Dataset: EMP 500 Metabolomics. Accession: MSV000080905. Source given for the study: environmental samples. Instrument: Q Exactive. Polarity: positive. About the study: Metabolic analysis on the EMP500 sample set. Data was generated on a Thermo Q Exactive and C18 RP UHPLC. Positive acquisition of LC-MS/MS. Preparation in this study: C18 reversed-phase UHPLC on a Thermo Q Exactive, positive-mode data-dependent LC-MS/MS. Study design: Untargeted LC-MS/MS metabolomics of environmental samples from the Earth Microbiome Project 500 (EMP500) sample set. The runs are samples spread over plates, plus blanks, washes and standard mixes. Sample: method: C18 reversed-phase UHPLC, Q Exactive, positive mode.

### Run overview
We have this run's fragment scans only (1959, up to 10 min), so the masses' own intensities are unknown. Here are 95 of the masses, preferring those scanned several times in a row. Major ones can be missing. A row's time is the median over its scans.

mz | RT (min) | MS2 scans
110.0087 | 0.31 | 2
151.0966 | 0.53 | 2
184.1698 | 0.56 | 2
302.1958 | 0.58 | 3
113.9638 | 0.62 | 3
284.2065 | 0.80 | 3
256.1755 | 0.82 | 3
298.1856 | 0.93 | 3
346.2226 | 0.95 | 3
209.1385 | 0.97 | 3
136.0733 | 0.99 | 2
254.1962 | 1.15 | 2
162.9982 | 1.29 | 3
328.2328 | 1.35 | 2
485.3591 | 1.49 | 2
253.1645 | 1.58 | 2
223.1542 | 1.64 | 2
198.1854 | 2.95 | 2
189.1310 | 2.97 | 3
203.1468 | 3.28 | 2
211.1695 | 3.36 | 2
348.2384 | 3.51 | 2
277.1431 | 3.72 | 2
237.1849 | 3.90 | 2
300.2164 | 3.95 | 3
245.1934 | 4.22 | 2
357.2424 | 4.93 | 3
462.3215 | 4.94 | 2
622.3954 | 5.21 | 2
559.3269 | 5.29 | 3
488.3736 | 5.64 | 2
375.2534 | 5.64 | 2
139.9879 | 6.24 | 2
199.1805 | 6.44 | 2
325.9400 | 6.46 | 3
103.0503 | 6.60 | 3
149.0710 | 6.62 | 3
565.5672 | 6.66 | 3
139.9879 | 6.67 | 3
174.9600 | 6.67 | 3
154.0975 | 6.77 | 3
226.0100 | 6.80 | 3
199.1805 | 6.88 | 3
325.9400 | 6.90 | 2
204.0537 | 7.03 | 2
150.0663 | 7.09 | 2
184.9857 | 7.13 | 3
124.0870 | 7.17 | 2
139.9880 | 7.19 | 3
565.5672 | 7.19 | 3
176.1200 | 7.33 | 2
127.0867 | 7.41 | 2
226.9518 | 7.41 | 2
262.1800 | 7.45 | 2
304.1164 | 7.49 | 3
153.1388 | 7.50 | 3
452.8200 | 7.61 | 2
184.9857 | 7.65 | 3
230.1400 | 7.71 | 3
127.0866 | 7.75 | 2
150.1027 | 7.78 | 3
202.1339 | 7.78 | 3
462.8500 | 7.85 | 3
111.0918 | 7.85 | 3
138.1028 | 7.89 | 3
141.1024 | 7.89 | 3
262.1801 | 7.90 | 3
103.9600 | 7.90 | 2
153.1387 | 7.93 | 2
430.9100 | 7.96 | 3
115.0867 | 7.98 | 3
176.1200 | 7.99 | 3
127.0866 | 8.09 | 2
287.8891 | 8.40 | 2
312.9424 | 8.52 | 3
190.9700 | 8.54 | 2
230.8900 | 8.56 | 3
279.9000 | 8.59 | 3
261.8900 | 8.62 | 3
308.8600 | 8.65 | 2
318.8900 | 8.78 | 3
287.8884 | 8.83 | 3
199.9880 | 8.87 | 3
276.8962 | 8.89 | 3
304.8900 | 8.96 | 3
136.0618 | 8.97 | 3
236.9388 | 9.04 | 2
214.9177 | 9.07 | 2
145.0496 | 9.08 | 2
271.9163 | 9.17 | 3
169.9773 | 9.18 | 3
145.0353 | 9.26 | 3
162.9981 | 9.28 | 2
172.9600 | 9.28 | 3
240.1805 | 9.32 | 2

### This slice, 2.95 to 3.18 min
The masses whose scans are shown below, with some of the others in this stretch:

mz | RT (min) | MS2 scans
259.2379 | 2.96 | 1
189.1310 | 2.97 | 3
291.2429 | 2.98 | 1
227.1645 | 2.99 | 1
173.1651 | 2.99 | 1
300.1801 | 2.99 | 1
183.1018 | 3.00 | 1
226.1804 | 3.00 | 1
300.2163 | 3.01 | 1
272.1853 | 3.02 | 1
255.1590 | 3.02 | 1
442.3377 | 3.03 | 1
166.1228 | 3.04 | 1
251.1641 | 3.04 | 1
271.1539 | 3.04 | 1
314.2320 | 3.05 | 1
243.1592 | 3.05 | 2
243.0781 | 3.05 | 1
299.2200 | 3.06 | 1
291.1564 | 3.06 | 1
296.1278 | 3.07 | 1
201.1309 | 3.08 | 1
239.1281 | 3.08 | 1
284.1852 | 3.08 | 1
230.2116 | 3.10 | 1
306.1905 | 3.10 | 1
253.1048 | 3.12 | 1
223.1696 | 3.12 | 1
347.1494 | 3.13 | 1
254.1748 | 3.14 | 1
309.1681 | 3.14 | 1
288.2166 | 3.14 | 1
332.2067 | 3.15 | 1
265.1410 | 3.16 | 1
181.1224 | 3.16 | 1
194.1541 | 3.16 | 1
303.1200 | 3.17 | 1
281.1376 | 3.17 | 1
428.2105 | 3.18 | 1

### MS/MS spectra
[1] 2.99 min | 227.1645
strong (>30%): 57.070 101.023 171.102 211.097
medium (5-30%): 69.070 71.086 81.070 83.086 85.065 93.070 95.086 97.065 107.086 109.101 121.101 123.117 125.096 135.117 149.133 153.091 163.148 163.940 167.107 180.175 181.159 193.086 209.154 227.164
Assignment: Ion formula C13H23O3+; adduct and structure open.
Peaks:
- 57.070 = C4H9+
- 69.070 = C5H9+
- 71.086 = C5H11+
- 81.070 = C6H9+
- 83.086 = C6H11+
- 85.065 = C5H9O+
- 93.070 = C7H9+
- 95.086 = C7H11+
- 97.065 = C6H9O+
- 101.023 = C4H5O3+
- 107.086 = C8H11+
- 109.101 = C8H13+
- 121.101 = C9H13+
- 123.117 = C9H15+
- 125.096 = C8H13O+
- 135.117 = C10H15+ loss of C3H8O3
- 149.133 = C11H17+ loss of C2H6O3
- 153.091 = C9H13O2+ loss of C4H10O
- 163.148 = C12H19+ loss of CH2O2 + H2O
- 167.107 = C10H15O2+ loss of C3H8O
- 171.102 = C9H15O3+ loss of C4H8
- 181.159 = C12H21O+ loss of CH2O2
- 209.154 = C13H21O2+ loss of H2O
- 227.164 = C13H23O3+ precursor

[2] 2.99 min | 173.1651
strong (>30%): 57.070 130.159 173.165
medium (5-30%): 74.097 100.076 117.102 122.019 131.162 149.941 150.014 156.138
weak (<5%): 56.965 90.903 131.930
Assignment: Ion C9H21N2O+, likely [M+H]+ of C9H20N2O; structure open. Likely class: Organic carbonic acids and derivatives.
Peaks:
- 57.070 = C4H9+
- 74.097 = C4H12N+ loss of C5H9NO
- 100.076 = C5H10NO+ loss of C4H11N
- 117.102 = C5H13N2O+ loss of C4H8
- 130.159 = C8H20N+ loss of HNCO
- 156.138 = C9H18NO+ loss of NH3
- 173.165 = C9H21N2O+ precursor
Structure candidates for C9H20N2O [M+H]+, most likely first:
- 1,1-dibutylurea, CCCCN(CCCC)C(N)=O (53%)
- something else (47%)

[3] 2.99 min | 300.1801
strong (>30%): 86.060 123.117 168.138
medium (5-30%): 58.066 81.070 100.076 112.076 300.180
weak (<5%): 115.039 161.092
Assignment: Ion formula C15H26NO5+; adduct and structure open.
Peaks:
- 58.066 = C3H8N+
- 81.070 = C6H9+
- 86.060 = C4H8NO+
- 100.076 = C5H10NO+
- 112.076 = C6H10NO+
- 115.039 = C5H7O3+
- 123.117 = C9H15+
- 168.138 = C10H18NO+
- 300.180 = C15H26NO5+ precursor

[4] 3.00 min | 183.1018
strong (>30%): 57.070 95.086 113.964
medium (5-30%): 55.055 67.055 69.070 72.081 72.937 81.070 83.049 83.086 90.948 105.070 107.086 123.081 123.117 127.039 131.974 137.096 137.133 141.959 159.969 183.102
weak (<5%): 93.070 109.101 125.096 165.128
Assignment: Ion C10H15O3+, likely [M+H]+ of C10H14O3; structure open.
Peaks:
- 55.055 = C4H7+
- 57.070 = C4H9+
- 67.055 = C5H7+
- 69.070 = C5H9+
- 81.070 = C6H9+
- 83.049 = C5H7O+
- 83.086 = C6H11+
- 93.070 = C7H9+ loss of C3H6O3
- 95.086 = C7H11+ loss of C3H4O3
- 105.070 = C8H9+ loss of C2H6O3
- 107.086 = C8H11+ loss of C2H4O3
- 109.101 = C8H13+ loss of C2H2O3
- 123.081 = C8H11O+ loss of C2H4O2
- 125.096 = C8H13O+ loss of C2H2O2
- 127.039 = C6H7O3+ loss of C4H8
- 137.096 = C9H13O+ loss of CH2O2
- 183.102 = C10H15O3+ precursor

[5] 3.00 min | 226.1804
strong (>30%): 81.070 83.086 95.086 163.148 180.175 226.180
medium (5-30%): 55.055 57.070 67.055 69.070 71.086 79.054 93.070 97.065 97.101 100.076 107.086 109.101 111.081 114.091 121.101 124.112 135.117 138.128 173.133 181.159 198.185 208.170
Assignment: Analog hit: FA 13:1;O2 | [M+H-H2O]+ | delta -0.9840 | +HN -O. That gives C13H24NO2+. Reads as O replaced by NH (such as acid to amide). The link is tentative.
Peaks:
- 55.055 = C4H7+
- 57.070 = C4H9+
- 67.055 = C5H7+
- 69.070 = C5H9+
- 71.086 = C5H11+
- 79.054 = C6H7+
- 81.070 = C6H9+
- 83.086 = C6H11+
- 93.070 = C7H9+
- 95.086 = C7H11+
- 97.065 = C6H9O+
- 97.101 = C7H13+
- 100.076 = C5H10NO+
- 107.086 = C8H11+
- 109.101 = C8H13+
- 111.081 = C7H11O+
- 114.091 = C6H12NO+
- 121.101 = C9H13+
- 124.112 = C8H14N+
- 135.117 = C10H15+ loss of C3H9NO2
- 138.128 = C9H16N+ loss of C4H8O2
- 163.148 = C12H19+ loss of CH5NO2
- 180.175 = C12H22N+ loss of CH2O2
- 181.159 = C12H21O+ loss of CH3NO
- 226.180 = C13H24NO2+ precursor

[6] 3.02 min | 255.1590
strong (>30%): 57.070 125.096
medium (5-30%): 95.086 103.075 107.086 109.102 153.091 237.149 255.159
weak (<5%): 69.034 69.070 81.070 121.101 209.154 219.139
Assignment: Ion formula C14H23O4+; adduct and structure open.
Peaks:
- 57.070 = C4H9+
- 69.034 = C4H5O+
- 69.070 = C5H9+
- 81.070 = C6H9+
- 95.086 = C7H11+
- 103.075 = C5H11O2+
- 107.086 = C8H11+
- 109.102 = C8H13+
- 121.101 = C9H13+
- 125.096 = C8H13O+
- 153.091 = C9H13O2+
- 209.154 = C13H21O2+ loss of CH2O2
- 219.139 = C14H19O2+ loss of 2 H2O
- 237.149 = C14H21O3+ loss of H2O
- 255.159 = C14H23O4+ precursor

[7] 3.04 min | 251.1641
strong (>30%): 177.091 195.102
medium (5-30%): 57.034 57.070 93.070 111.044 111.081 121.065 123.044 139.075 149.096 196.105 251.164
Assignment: Ion formula C15H23O3+; adduct and structure open.
Peaks:
- 57.034 = C3H5O+
- 57.070 = C4H9+
- 93.070 = C7H9+
- 111.044 = C6H7O2+
- 111.081 = C7H11O+
- 121.065 = C8H9O+
- 123.044 = C7H7O2+
- 139.075 = C8H11O2+
- 149.096 = C10H13O+
- 177.091 = C11H13O2+ loss of C4H10O
- 195.102 = C11H15O3+ loss of C4H8
- 251.164 = C15H23O3+ precursor

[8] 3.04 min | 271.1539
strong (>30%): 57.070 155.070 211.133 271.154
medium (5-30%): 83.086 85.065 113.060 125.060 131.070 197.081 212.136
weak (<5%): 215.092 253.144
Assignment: Best ion formula, uncertain: C14H23O5+.
Peaks:
- 57.070 = C4H9+
- 83.086 = C6H11+
- 85.065 = C5H9O+
- 113.060 = C6H9O2+
- 125.060 = C7H9O2+
- 131.070 = C6H11O3+
- 155.070 = C8H11O3+
- 197.081 = C10H13O4+ loss of C4H10O
- 211.133 = C12H19O3+ loss of C2H4O2
- 215.092 = C10H15O5+ loss of C4H8
- 253.144 = C14H21O4+ loss of H2O
- 271.154 = C14H23O5+ precursor

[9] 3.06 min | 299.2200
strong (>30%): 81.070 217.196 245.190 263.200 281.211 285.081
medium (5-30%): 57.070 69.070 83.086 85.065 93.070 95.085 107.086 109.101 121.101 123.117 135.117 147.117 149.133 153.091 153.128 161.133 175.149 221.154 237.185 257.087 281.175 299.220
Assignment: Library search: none. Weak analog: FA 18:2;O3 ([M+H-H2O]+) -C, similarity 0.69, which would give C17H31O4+. Formula: undetermined. Low-mass fragments fit 153.128 C10H17O+, 149.133 C11H17+, 135.117 C10H15+, 123.117 C9H15+, 121.101 C9H13+, 109.101 C8H13+, 107.086 C8H11+, 95.085 C7H11+, 93.070 C7H9+, 85.065 C5H9O+, 83.086 C6H11+, 81.070 C6H9+, 69.070 C5H9+, 57.070 C4H9+.

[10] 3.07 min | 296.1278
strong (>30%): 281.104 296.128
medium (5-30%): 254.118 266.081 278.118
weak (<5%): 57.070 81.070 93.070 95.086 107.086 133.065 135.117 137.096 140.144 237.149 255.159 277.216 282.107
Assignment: Ion C18H18NO3+, likely [M+H]+ of C18H17NO3; structure open.
Peaks:
- 57.070 = C4H9+
- 81.070 = C6H9+
- 93.070 = C7H9+
- 95.086 = C7H11+
- 107.086 = C8H11+
- 133.065 = C9H9O+
- 137.096 = C9H13O+
- 254.118 = C16H16NO2+ loss of C2H2O
- 266.081 = C16H12NO3+ loss of C2H6
- 278.118 = C18H16NO2+ loss of H2O
- 281.104 = C17H15NO3+•
- 296.128 = C18H18NO3+ precursor

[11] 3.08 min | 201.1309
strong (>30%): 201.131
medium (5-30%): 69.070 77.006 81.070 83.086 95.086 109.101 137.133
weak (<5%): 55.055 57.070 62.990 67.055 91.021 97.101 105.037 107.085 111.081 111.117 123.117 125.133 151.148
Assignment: Ion formula C11H21OS+; adduct and structure open.
Peaks:
- 55.055 = C4H7+
- 57.070 = C4H9+
- 62.990 = CH3OS+
- 67.055 = C5H7+
- 69.070 = C5H9+
- 77.006 = C2H5OS+
- 81.070 = C6H9+
- 83.086 = C6H11+
- 91.021 = C3H7OS+
- 95.086 = C7H11+
- 97.101 = C7H13+
- 105.037 = C4H9OS+ loss of C7H12
- 107.085 = C8H11+
- 109.101 = C8H13+ loss of C3H8OS
- 111.081 = C7H11O+ loss of C4H10S
- 111.117 = C8H15+ loss of C3H6OS
- 123.117 = C9H15+ loss of C2H6OS
- 125.133 = C9H17+ loss of C2H4OS
- 137.133 = C10H17+ loss of CH4OS
- 151.148 = C11H19+ loss of H2OS
- 201.131 = C11H21OS+ precursor

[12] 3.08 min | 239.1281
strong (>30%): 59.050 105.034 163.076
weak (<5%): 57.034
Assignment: Ion C13H19O4+, likely [M+H]+ of C13H18O4; structure open.
Peaks:
- 57.034 = C3H5O+
- 59.050 = C3H7O+
- 105.034 = C7H5O+
- 163.076 = C10H11O2+ loss of C3H8O2
Structure candidates for C13H18O4 [M+H]+, most likely first:
- 2-[2-(2-methoxyethoxy)ethoxy]-1-phenylethanone, COCCOCCOCC(=O)c1ccccc1 (14%)
- 1-(2-hydroxypropoxy)propan-2-yl benzoate, CC(O)COCC(C)OC(=O)c1ccccc1 (9%)
- something else (77%)

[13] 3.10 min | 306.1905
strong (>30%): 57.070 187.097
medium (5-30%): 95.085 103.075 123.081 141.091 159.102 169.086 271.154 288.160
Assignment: Ion C14H28NO6+, likely [M+NH4]+ of C14H24O6; structure open.
Peaks:
- 57.070 = C4H9+
- 95.085 = C7H11+
- 103.075 = C5H11O2+
- 123.081 = C8H11O+
- 141.091 = C8H13O2+
- 159.102 = C8H15O3+
- 187.097 = C9H15O4+
- 271.154 = C14H23O5+ loss of H2O + NH3

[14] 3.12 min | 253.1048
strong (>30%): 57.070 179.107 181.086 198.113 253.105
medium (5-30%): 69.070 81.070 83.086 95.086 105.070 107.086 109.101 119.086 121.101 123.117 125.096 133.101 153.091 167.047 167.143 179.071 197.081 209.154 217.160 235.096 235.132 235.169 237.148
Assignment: Best ion formula, uncertain: C11H18NaO5+. This ion alone may not settle the call.
Peaks:
- 57.070 = C4H9+
- 69.070 = C5H9+
- 81.070 = C6H9+
- 83.086 = C6H11+
- 95.086 = C7H11+
- 105.070 = C8H9+
- 107.086 = C8H11+
- 109.101 = C8H13+
- 119.086 = C9H11+
- 121.101 = C9H13+
- 123.117 = C9H15+
- 125.096 = C8H13O+
- 133.101 = C10H13+
- 153.091 = C9H13O2+
- 179.071 = C10H11O3+
- 179.107 = C11H15O2+
- 181.086 = C10H13O3+
- 197.081 = C10H13O4+
- 253.105 = C11H18NaO5+ precursor

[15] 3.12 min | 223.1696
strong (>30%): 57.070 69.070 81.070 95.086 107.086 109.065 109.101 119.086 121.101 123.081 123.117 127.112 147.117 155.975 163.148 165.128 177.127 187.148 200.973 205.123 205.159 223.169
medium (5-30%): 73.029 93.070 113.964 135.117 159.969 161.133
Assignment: Ion C14H23O2+, likely [M+H]+ of C14H22O2; structure open.
Peaks:
- 57.070 = C4H9+
- 69.070 = C5H9+
- 73.029 = C3H5O2+
- 81.070 = C6H9+
- 93.070 = C7H9+
- 95.086 = C7H11+
- 107.086 = C8H11+
- 109.065 = C7H9O+
- 109.101 = C8H13+
- 119.086 = C9H11+
- 121.101 = C9H13+
- 123.081 = C8H11O+
- 123.117 = C9H15+
- 127.112 = C8H15O+ loss of C6H8O
- 135.117 = C10H15+ loss of C4H8O2
- 147.117 = C11H15+ loss of C3H8O2
- 161.133 = C12H17+ loss of C2H6O2
- 163.148 = C12H19+ loss of C2H4O2
- 165.128 = C11H17O+ loss of C3H6O
- 177.127 = C12H17O+ loss of C2H6O
- 187.148 = C14H19+ loss of 2 H2O
- 205.159 = C14H21O+ loss of H2O
- 223.169 = C14H23O2+ precursor

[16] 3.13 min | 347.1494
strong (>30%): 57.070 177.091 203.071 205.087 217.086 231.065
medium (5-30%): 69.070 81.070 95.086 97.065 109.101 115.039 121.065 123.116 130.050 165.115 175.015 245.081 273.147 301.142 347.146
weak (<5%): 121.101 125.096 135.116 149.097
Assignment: Ion C19H23O6+, likely [M+H]+ of C19H22O6; structure open.
Peaks:
- 57.070 = C4H9+
- 69.070 = C5H9+
- 81.070 = C6H9+
- 95.086 = C7H11+
- 97.065 = C6H9O+
- 109.101 = C8H13+
- 115.039 = C5H7O3+
- 121.065 = C8H9O+
- 121.101 = C9H13+
- 123.116 = C9H15+
- 125.096 = C8H13O+
- 135.116 = C10H15+
- 149.097 = C10H13O+
- 177.091 = C11H13O2+
- 203.071 = C12H11O3+
- 205.087 = C12H13O3+
- 217.086 = C13H13O3+
- 231.065 = C13H11O4+
- 245.081 = C14H13O4+
- 301.142 = C18H21O4+ loss of CH2O2
- 347.146 = C19H23O6+ precursor

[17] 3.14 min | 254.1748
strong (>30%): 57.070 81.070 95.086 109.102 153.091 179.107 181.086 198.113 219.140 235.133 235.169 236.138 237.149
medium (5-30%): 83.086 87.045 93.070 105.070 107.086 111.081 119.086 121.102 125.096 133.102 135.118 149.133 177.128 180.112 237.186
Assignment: Ion formula C14H24NO3+; adduct and structure open.
Peaks:
- 57.070 = C4H9+
- 81.070 = C6H9+
- 83.086 = C6H11+
- 87.045 = C4H7O2+
- 93.070 = C7H9+
- 95.086 = C7H11+
- 105.070 = C8H9+
- 107.086 = C8H11+
- 109.102 = C8H13+
- 111.081 = C7H11O+
- 119.086 = C9H11+
- 121.102 = C9H13+
- 125.096 = C8H13O+
- 133.102 = C10H13+
- 135.118 = C10H15+
- 149.133 = C11H17+
- 153.091 = C9H13O2+
- 177.128 = C12H17O+ loss of C2H7NO2
- 179.107 = C11H15O2+ loss of C3H9NO
- 181.086 = C10H13O3+ loss of C4H11N
- 198.113 = C10H16NO3+ loss of C4H8
- 237.149 = C14H21O3+ loss of NH3

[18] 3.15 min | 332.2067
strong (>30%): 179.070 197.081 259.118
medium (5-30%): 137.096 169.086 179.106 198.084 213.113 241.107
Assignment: Ion C16H30NO6+, likely [M+NH4]+ of C16H26O6; structure open.
Peaks:
- 137.096 = C9H13O+
- 169.086 = C9H13O3+
- 179.070 = C10H11O3+
- 179.106 = C11H15O2+
- 213.113 = C11H17O4+
- 259.118 = C12H19O6+ loss of C4H11N

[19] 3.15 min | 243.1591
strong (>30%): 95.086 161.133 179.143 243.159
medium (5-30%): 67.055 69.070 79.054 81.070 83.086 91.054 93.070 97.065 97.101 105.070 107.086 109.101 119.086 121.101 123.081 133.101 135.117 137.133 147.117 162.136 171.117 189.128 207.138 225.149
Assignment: Tentatively the lipid FA 13:2;O2 (C13H22O4, [M+H]+).
Peaks:
- 67.055 = C5H7+
- 69.070 = C5H9+
- 79.054 = C6H7+
- 81.070 = C6H9+
- 83.086 = C6H11+
- 91.054 = C7H7+
- 93.070 = C7H9+
- 95.086 = C7H11+
- 97.065 = C6H9O+
- 97.101 = C7H13+
- 105.070 = C8H9+
- 107.086 = C8H11+
- 109.101 = C8H13+
- 119.086 = C9H11+
- 121.101 = C9H13+
- 123.081 = C8H11O+
- 133.101 = C10H13+
- 135.117 = C10H15+
- 137.133 = C10H17+
- 147.117 = C11H15+
- 161.133 = C12H17+
- 171.117 = C13H15+
- 179.143 = C12H19O+ loss of CH2O2 + H2O
- 189.128 = C13H17O+ loss of 3 H2O
- 207.138 = C13H19O2+ loss of 2 H2O
- 225.149 = C13H21O3+ loss of H2O
- 243.159 = C13H23O4+ precursor

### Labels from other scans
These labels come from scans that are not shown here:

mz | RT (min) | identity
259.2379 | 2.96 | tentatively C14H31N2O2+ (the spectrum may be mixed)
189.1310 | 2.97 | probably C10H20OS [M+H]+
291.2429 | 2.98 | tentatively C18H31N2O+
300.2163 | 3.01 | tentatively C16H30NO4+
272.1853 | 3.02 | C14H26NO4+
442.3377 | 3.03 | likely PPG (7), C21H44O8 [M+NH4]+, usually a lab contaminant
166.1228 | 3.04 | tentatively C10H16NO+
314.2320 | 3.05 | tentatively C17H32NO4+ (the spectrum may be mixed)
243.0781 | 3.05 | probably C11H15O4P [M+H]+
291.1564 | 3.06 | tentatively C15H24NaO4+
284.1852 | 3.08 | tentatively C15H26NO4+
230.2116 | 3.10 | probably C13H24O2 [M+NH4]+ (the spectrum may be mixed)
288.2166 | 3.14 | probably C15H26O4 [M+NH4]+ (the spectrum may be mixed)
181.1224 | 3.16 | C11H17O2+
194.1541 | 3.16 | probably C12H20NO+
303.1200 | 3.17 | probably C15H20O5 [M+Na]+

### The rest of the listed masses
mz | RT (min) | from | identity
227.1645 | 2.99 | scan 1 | C13H23O3+
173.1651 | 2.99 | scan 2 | probably C9H20N2O [M+H]+
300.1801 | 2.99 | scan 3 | C15H26NO5+
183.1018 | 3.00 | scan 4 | probably C10H14O3 [M+H]+
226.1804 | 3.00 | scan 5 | C13H24NO2+
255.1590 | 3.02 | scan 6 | C14H23O4+
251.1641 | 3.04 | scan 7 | C15H23O3+
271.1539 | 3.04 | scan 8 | tentatively C14H23O5+
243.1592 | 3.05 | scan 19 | tentatively FA 13:2;O2, C13H22O4 [M+H]+
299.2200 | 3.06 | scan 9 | unlabelled
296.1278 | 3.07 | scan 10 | probably C18H17NO3 [M+H]+
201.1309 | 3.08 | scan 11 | C11H21OS+
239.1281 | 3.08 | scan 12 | probably C13H18O4 [M+H]+
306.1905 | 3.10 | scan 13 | probably C14H24O6 [M+NH4]+
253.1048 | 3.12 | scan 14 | tentatively C11H18NaO5+
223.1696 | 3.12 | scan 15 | probably C14H22O2 [M+H]+
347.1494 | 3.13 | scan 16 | probably C19H22O6 [M+H]+
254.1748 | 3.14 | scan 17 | C14H24NO3+
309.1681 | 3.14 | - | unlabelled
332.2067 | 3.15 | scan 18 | probably C16H26O6 [M+NH4]+
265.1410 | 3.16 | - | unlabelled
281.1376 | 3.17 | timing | probably [M+H]+ of the molecule that gives 303.1200 (C15H20O5)
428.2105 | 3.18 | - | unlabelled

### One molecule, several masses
- At 3.17 min, 2 masses probably come from one molecule, C15H20O5: 303.1200 [M+Na]+ and 281.1376 [M+H]+.